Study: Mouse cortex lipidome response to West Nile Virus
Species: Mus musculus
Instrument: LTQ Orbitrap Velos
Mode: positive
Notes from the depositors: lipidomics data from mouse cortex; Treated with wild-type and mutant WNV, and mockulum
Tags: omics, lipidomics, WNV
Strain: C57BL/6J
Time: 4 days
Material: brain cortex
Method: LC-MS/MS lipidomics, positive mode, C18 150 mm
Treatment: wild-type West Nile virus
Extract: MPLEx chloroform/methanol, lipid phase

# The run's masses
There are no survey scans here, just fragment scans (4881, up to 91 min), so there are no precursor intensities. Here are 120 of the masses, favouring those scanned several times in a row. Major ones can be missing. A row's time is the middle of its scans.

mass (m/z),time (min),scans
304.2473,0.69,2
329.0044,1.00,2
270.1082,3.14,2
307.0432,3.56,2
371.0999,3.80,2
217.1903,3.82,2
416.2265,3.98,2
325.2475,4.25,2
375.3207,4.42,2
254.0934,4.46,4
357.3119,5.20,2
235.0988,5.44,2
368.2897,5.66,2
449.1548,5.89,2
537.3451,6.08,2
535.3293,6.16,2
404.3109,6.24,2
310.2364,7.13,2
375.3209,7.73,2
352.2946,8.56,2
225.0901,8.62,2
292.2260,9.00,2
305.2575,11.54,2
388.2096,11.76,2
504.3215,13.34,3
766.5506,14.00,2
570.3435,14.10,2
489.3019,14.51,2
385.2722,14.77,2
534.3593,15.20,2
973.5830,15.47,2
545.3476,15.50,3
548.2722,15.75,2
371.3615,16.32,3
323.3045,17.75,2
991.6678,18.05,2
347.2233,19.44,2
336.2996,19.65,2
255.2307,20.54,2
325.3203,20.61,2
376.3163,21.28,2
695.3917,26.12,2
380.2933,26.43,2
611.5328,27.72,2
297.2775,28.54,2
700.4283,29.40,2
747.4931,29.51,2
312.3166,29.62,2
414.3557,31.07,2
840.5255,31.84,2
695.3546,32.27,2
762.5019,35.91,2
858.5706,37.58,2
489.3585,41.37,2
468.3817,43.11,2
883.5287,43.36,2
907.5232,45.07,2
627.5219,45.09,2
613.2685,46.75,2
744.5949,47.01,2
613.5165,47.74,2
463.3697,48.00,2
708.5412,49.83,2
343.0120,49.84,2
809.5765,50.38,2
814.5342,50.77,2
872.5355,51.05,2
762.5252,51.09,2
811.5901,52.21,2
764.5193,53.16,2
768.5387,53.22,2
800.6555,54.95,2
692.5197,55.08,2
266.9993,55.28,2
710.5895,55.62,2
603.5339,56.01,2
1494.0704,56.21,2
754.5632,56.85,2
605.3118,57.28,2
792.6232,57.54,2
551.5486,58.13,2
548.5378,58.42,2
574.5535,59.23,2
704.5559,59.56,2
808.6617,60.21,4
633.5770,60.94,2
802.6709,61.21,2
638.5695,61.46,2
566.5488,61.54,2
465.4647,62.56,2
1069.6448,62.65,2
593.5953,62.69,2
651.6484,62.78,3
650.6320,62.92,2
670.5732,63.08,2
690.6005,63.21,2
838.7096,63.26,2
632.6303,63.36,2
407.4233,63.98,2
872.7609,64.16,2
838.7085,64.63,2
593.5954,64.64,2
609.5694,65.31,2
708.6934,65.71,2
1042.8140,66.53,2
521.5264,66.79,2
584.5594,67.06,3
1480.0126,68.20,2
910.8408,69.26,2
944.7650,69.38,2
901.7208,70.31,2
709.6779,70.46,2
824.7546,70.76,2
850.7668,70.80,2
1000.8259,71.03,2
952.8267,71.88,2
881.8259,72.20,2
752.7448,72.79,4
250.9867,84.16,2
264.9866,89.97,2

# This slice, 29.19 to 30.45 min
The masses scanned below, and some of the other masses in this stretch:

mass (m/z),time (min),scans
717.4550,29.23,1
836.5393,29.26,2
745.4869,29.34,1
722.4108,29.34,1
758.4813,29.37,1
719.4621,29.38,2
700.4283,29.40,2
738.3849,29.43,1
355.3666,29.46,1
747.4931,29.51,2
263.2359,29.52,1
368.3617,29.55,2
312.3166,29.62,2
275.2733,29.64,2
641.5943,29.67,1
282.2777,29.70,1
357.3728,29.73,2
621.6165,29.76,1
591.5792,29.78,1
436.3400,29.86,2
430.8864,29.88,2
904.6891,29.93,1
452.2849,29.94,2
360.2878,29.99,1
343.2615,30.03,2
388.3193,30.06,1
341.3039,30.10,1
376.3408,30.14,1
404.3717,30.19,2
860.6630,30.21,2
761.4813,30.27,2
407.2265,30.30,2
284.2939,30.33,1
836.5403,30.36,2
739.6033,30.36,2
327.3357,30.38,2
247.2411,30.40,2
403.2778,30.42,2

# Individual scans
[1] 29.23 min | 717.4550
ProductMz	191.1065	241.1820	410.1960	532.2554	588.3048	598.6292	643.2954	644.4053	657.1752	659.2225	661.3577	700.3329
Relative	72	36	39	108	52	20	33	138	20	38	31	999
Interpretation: Best ion formula, uncertain: C42H61N4O6+. A better scan would help confirm this. Much of the strong signal is not assigned to this ion.

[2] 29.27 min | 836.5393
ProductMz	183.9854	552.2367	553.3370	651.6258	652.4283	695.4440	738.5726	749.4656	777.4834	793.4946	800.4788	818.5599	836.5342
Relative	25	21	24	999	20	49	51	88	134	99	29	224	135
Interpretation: The ion is C46H79NO10P+. A better scan would help confirm this. Much of the strong signal is not assigned to this ion.

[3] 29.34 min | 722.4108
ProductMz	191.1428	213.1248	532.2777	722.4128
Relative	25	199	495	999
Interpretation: Tentatively Antioxidant TH-1790, Cc1cc(C(C)(C)C)c(O)c(C)c1Cn1c(=O)n(Cc2c(C)cc(C(C)(C)C)c(O)c2C)c(=O)n(Cc2c(C)cc(C(C)(C)C)c(O)c2C)c1=O (C42H57N3O6, [M+Na]+). (p = 0.57).
Possible structures for C42H57N3O6 [M+Na]+ (probability):
- Antioxidant TH-1790, Cc1cc(C(C)(C)C)c(O)c(C)c1Cn1c(=O)n(Cc2c(C)cc(C(C)(C)C)c(O)c2C)c(=O)n(Cc2c(C)cc(C(C)(C)C)c(O)c2C)c1=O, p=0.57
- CCc1cc(Cn2c(=O)n(Cc3cc(CC)c(O)c(C(C)(C)C)c3)c(=O)n(Cc3cc(CC)c(O)c(C(C)(C)C)c3)c2=O)cc(C(C)(C)C)c1O, p=0.04
- CC(C)c1cc(Cn2c(=O)n(Cc3cc(C(C)C)c(O)c(C(C)C)c3)c(=O)n(Cc3cc(C(C)C)c(O)c(C(C)C)c3)c2=O)cc(C(C)C)c1O, p=0.04
- other, p=0.35
Fragment ions:
- m/z 191.1428 C13H19O+
- m/z 213.1248 C13H18NaO+
- m/z 722.4128 C42H57N3NaO6+ (precursor)

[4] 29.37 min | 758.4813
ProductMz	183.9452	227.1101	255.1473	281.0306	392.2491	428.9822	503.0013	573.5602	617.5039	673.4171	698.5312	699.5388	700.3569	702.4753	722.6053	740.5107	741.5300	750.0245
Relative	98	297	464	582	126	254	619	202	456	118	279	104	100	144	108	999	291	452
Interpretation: Best ion formula, uncertain: C44H64N5O6+. This ion alone may not settle the call. Much of the strong signal is not assigned to this ion.

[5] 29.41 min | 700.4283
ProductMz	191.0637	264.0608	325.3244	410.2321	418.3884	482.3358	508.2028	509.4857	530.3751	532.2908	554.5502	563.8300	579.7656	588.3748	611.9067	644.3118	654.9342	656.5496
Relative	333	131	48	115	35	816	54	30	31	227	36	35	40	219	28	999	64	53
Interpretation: Elutes with scan 3, and together they fit one molecule, C42H57N3O6, as [M+Na]+ there and [M+H]+ here. So this ion is probably C42H58N3O6+.

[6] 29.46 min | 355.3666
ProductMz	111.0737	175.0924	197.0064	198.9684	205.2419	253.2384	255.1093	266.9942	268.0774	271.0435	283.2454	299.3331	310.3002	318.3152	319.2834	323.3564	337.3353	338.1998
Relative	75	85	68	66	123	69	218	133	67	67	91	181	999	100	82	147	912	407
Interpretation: Likely siloxane background ion. A better scan would help confirm this. (p = 0.93)

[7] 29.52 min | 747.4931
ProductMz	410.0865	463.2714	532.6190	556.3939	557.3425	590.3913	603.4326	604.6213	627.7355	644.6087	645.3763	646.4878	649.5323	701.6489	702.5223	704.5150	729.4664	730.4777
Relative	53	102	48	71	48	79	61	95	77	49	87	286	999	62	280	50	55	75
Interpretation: Best ion formula, uncertain: C41H73NaO8P+. A better scan would help confirm this.

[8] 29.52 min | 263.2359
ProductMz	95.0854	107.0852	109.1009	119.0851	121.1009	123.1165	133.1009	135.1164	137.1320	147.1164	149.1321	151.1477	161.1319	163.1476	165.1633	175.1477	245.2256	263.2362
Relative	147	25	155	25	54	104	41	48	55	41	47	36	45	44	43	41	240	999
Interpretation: The ion is C18H31O+. (p = 1.00).
Fragment ions:
- m/z 95.0854 C7H11+
- m/z 107.0852 C8H11+
- m/z 109.1009 C8H13+
- m/z 119.0851 C9H11+
- m/z 121.1009 C9H13+
- m/z 123.1165 C9H15+
- m/z 133.1009 C10H13+
- m/z 135.1164 C10H15+
- m/z 137.1320 C10H17+
- m/z 147.1164 C11H15+
- m/z 149.1321 C11H17+
- m/z 151.1477 C11H19+
- m/z 161.1319 C12H17+
- m/z 163.1476 C12H19+
- m/z 165.1633 C12H21+ (C6H10O lost)
- m/z 175.1477 C13H19+ (C5H12O lost)
- m/z 245.2256 C18H29+ (H2O lost)
- m/z 263.2362 C18H31O+ (precursor)

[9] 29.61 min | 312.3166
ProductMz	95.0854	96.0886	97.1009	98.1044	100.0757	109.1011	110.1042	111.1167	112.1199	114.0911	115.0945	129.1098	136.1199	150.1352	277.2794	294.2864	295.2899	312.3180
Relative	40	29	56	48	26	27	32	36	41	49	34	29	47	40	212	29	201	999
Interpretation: Neutral losses: NH3 to 295.2899, H2O + NH3 to 277.2794. By mass alone: 111.1167 C8H15+, 109.1011 C8H13+, 100.0757 C5H10NO+, 97.1009 C7H13+, 95.0854 C7H11+.

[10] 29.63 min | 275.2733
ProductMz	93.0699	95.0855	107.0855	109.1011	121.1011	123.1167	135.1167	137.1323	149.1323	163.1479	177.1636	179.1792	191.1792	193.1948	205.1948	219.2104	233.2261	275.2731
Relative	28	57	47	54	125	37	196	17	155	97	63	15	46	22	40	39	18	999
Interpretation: The ion is C20H35+. (p = 1.00). Likely class: Unsaturated hydrocarbons.
Fragment ions:
- m/z 93.0699 C7H9+
- m/z 95.0855 C7H11+
- m/z 107.0855 C8H11+
- m/z 109.1011 C8H13+
- m/z 121.1011 C9H13+
- m/z 123.1167 C9H15+
- m/z 135.1167 C10H15+
- m/z 137.1323 C10H17+
- m/z 149.1323 C11H17+
- m/z 163.1479 C12H19+
- m/z 177.1636 C13H21+ (C7H14 lost)
- m/z 179.1792 C13H23+ (C7H12 lost)
- m/z 191.1792 C14H23+ (C6H12 lost)
- m/z 193.1948 C14H25+ (C6H10 lost)
- m/z 205.1948 C15H25+ (C5H10 lost)
- m/z 219.2104 C16H27+ (C4H8 lost)
- m/z 233.2261 C17H29+ (C3H6 lost)
- m/z 275.2731 C20H35+ (precursor)

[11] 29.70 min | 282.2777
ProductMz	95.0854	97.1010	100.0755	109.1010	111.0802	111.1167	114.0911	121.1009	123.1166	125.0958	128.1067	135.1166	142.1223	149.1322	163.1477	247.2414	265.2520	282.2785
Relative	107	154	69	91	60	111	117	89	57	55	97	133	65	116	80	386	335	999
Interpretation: A weak lead: FA 18:1 amide, C18H35NO, [M+H]+. (p = 0.53).
Fragment ions:
- m/z 95.0854 C7H11+
- m/z 97.1010 C7H13+
- m/z 100.0755 C5H10NO+
- m/z 109.1010 C8H13+
- m/z 111.0802 C7H11O+
- m/z 111.1167 C8H15+
- m/z 114.0911 C6H12NO+
- m/z 121.1009 C9H13+
- m/z 123.1166 C9H15+
- m/z 125.0958 C8H13O+
- m/z 128.1067 C7H14NO+
- m/z 135.1166 C10H15+
- m/z 142.1223 C8H16NO+
- m/z 149.1322 C11H17+
- m/z 247.2414 C18H31+ (H2O + NH3 lost)
- m/z 265.2520 C18H33O+ (NH3 lost)
- m/z 282.2785 C18H36NO+ (precursor)

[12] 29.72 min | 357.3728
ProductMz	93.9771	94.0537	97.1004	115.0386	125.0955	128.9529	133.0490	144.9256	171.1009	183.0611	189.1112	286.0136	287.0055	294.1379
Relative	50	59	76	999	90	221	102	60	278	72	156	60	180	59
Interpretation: By mass alone: 115.0386 C5H7O3+, 97.1004 C7H13+.

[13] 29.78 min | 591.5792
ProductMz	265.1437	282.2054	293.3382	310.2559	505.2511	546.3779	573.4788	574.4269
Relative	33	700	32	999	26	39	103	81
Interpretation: Best ion formula, uncertain: C38H75N2O2+. A better scan would help confirm this.

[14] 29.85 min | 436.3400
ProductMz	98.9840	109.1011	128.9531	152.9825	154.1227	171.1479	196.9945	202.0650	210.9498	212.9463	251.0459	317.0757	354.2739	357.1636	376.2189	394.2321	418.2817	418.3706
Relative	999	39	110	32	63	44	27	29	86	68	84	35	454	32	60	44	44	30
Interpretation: Best ion formula, uncertain: C26H46NO4+. A better scan would help confirm this. Much of the strong signal is not assigned to this ion.

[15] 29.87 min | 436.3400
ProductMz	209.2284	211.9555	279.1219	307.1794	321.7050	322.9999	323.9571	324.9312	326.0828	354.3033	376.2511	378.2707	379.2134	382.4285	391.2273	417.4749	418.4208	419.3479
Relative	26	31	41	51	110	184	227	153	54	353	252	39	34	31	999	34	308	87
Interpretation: Best ion formula, uncertain: C26H46NO4+. Much of the strong signal is not assigned to this ion.

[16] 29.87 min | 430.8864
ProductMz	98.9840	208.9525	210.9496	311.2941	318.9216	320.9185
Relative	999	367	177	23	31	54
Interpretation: Likely inorganic or metal-containing ion. (p = 0.80)

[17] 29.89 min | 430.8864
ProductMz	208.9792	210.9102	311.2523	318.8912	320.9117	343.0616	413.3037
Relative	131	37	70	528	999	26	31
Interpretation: Likely inorganic or metal-containing ion. A better scan would help confirm this. (p = 0.78)

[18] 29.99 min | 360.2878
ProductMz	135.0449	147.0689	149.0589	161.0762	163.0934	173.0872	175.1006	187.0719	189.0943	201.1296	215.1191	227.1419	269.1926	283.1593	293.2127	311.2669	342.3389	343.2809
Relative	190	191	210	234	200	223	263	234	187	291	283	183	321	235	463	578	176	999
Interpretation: Best ion formula, uncertain: C23H38NO2+. A better scan would help confirm this. Much of the strong signal is not assigned to this ion.

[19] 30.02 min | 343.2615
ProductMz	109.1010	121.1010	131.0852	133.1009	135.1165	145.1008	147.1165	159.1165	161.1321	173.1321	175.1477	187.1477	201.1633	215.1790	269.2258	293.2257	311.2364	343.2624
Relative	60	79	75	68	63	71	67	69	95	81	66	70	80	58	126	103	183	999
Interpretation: A weak lead: FA 22:6 methyl ester, C23H34O2, [M+H]+. (p = 0.58).
Fragment ions:
- m/z 109.1010 C8H13+
- m/z 121.1010 C9H13+
- m/z 131.0852 C10H11+
- m/z 133.1009 C10H13+
- m/z 135.1165 C10H15+
- m/z 145.1008 C11H13+
- m/z 147.1165 C11H15+
- m/z 159.1165 C12H15+
- m/z 161.1321 C12H17+
- m/z 173.1321 C13H17+
- m/z 175.1477 C13H19+
- m/z 187.1477 C14H19+
- m/z 201.1633 C15H21+
- m/z 215.1790 C16H23+
- m/z 269.2258 C20H29+ (C3H6O2 lost)
- m/z 293.2257 C22H29+
- m/z 311.2364 C22H31O+ (CH4O lost)
- m/z 343.2624 C23H35O2+ (precursor)

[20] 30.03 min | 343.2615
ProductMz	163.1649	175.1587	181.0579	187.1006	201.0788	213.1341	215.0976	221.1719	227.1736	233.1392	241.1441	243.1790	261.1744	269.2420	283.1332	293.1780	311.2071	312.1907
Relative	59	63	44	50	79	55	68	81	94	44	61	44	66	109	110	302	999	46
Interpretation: The ion is C23H35O2+. A better scan would help confirm this. Much of the strong signal is not assigned to this ion.

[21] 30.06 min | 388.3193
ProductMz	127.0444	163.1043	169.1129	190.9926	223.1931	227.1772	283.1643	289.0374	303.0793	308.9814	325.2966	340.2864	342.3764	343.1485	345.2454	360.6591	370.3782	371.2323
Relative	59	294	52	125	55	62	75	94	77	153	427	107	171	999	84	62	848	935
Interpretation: Best ion formula, uncertain: C25H42NO2+. Much of the strong signal is not assigned to this ion.

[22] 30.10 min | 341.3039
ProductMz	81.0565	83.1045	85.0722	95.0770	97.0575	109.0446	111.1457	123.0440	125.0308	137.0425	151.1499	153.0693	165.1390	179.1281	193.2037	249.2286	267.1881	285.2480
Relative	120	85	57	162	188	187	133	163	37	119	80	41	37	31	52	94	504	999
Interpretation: Best ion formula, uncertain: C21H41O3+. A better scan would help confirm this. Much of the strong signal is not assigned to this ion.

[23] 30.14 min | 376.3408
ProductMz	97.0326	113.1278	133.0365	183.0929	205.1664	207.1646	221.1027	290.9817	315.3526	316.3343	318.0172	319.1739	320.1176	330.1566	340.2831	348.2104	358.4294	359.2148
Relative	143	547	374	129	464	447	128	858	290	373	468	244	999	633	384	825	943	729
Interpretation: Best ion formula, uncertain: C21H46NO4+. A better scan would help confirm this.

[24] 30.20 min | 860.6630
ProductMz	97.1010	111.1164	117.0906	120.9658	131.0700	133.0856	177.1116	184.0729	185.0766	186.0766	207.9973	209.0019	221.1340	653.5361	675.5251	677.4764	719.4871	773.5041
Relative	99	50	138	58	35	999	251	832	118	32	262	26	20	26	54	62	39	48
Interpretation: By mass alone: 133.0856 C6H13O3+, 117.0906 C6H13O2+, 97.1010 C7H13+.

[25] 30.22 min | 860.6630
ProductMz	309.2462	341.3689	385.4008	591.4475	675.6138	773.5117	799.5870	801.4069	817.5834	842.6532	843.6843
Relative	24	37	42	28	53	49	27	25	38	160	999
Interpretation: The ion is C44H94NO14+. A better scan would help confirm this. Much of the strong signal is not assigned to this ion.

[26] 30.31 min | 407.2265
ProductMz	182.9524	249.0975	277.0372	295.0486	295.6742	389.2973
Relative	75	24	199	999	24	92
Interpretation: The ion is C20H39O4S2+. A better scan would help confirm this. Much of the strong signal is not assigned to this ion.

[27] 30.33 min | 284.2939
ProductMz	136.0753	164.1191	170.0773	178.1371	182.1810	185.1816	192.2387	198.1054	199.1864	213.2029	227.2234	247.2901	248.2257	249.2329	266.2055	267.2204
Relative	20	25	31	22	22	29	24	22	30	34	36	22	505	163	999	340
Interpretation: Best ion formula, uncertain: C18H38NO+. A better scan would help confirm this. Much of the strong signal is not assigned to this ion.

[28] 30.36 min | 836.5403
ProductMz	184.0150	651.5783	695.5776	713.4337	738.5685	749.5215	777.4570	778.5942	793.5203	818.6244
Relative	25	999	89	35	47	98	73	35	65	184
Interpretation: The ion is C46H79NO10P+. A better scan would help confirm this.

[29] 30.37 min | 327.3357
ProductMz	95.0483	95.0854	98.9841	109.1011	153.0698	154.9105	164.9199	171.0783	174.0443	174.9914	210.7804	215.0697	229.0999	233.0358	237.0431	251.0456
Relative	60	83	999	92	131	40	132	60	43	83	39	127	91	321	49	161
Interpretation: By mass alone: 109.1011 C8H13+, 95.0854 C7H11+.

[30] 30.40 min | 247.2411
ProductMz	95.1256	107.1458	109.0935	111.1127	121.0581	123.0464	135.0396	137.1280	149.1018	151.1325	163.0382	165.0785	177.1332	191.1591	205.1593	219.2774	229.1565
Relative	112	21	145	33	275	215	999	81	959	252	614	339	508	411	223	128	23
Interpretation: The ion is C18H31+. A better scan would help confirm this. Much of the strong signal is not assigned to this ion.

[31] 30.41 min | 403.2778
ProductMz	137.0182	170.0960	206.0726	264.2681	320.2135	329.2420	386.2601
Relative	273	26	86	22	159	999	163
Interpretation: Candidate ion formulas, none certain: C20H39N2O6+, score 0.11.

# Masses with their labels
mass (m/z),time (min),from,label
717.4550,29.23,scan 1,tentatively C42H61N4O6+ (the spectrum may be mixed)
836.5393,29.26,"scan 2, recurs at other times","probably C46H79NO10P+ (the spectrum may be mixed) (perhaps background, or a peak's tail)"
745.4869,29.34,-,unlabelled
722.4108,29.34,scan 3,"tentatively Antioxidant TH-1790, C42H57N3O6 [M+Na]+, usually a lab contaminant"
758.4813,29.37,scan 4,tentatively C44H64N5O6+ (the spectrum may be mixed)
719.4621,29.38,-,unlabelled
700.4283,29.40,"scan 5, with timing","probably [M+H]+ of the molecule that gives 722.4108 (tentatively Antioxidant TH-1790), usually a lab contaminant"
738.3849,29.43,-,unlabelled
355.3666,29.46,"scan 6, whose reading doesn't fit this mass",unlabelled
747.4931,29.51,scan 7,tentatively C41H73NaO8P+
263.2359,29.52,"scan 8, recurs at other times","C18H31O+ (perhaps background, or a peak's tail)"
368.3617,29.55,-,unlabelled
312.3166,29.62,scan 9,unlabelled
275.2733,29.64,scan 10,C20H35+
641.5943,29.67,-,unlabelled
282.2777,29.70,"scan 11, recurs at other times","tentatively FA 18:1 amide, C18H35NO [M+H]+, usually a lab contaminant (perhaps background, or a peak's tail)"
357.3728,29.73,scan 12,unlabelled
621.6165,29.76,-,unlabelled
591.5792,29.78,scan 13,tentatively C38H75N2O2+
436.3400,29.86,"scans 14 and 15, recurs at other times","tentatively C26H46NO4+ (the spectrum may be mixed) (perhaps background, or a peak's tail)"
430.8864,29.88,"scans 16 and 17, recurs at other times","probably an inorganic or metal-containing ion (perhaps background, or a peak's tail)"
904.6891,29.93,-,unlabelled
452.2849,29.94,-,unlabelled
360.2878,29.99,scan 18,tentatively C23H38NO2+ (the spectrum may be mixed)
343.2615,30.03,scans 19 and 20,"tentatively FA 22:6 methyl ester, C23H34O2 [M+H]+"
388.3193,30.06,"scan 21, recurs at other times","tentatively C25H42NO2+ (the spectrum may be mixed) (perhaps background, or a peak's tail)"
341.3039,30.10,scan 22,tentatively C21H41O3+ (the spectrum may be mixed)
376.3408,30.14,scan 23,tentatively C21H46NO4+
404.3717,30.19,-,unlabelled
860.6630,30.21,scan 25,probably C44H94NO14+ (the spectrum may be mixed)
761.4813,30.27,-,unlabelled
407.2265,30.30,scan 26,probably C20H39O4S2+ (the spectrum may be mixed)
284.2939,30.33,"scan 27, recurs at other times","tentatively C18H38NO+ (the spectrum may be mixed) (perhaps background, or a peak's tail)"
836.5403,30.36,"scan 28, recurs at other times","probably C46H79NO10P+ (perhaps background, or a peak's tail)"
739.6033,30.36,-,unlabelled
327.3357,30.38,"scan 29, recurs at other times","unlabelled (perhaps background, or a peak's tail)"
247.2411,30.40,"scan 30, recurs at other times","probably C18H31+ (the spectrum may be mixed) (perhaps background, or a peak's tail)"
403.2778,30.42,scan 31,unlabelled

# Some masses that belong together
- At 29.34 min, 2 masses probably come from one molecule, tentatively Antioxidant TH-1790 (C42H57N3O6), usually a lab contaminant: 722.4108 [M+Na]+ and 700.4283 [M+H]+.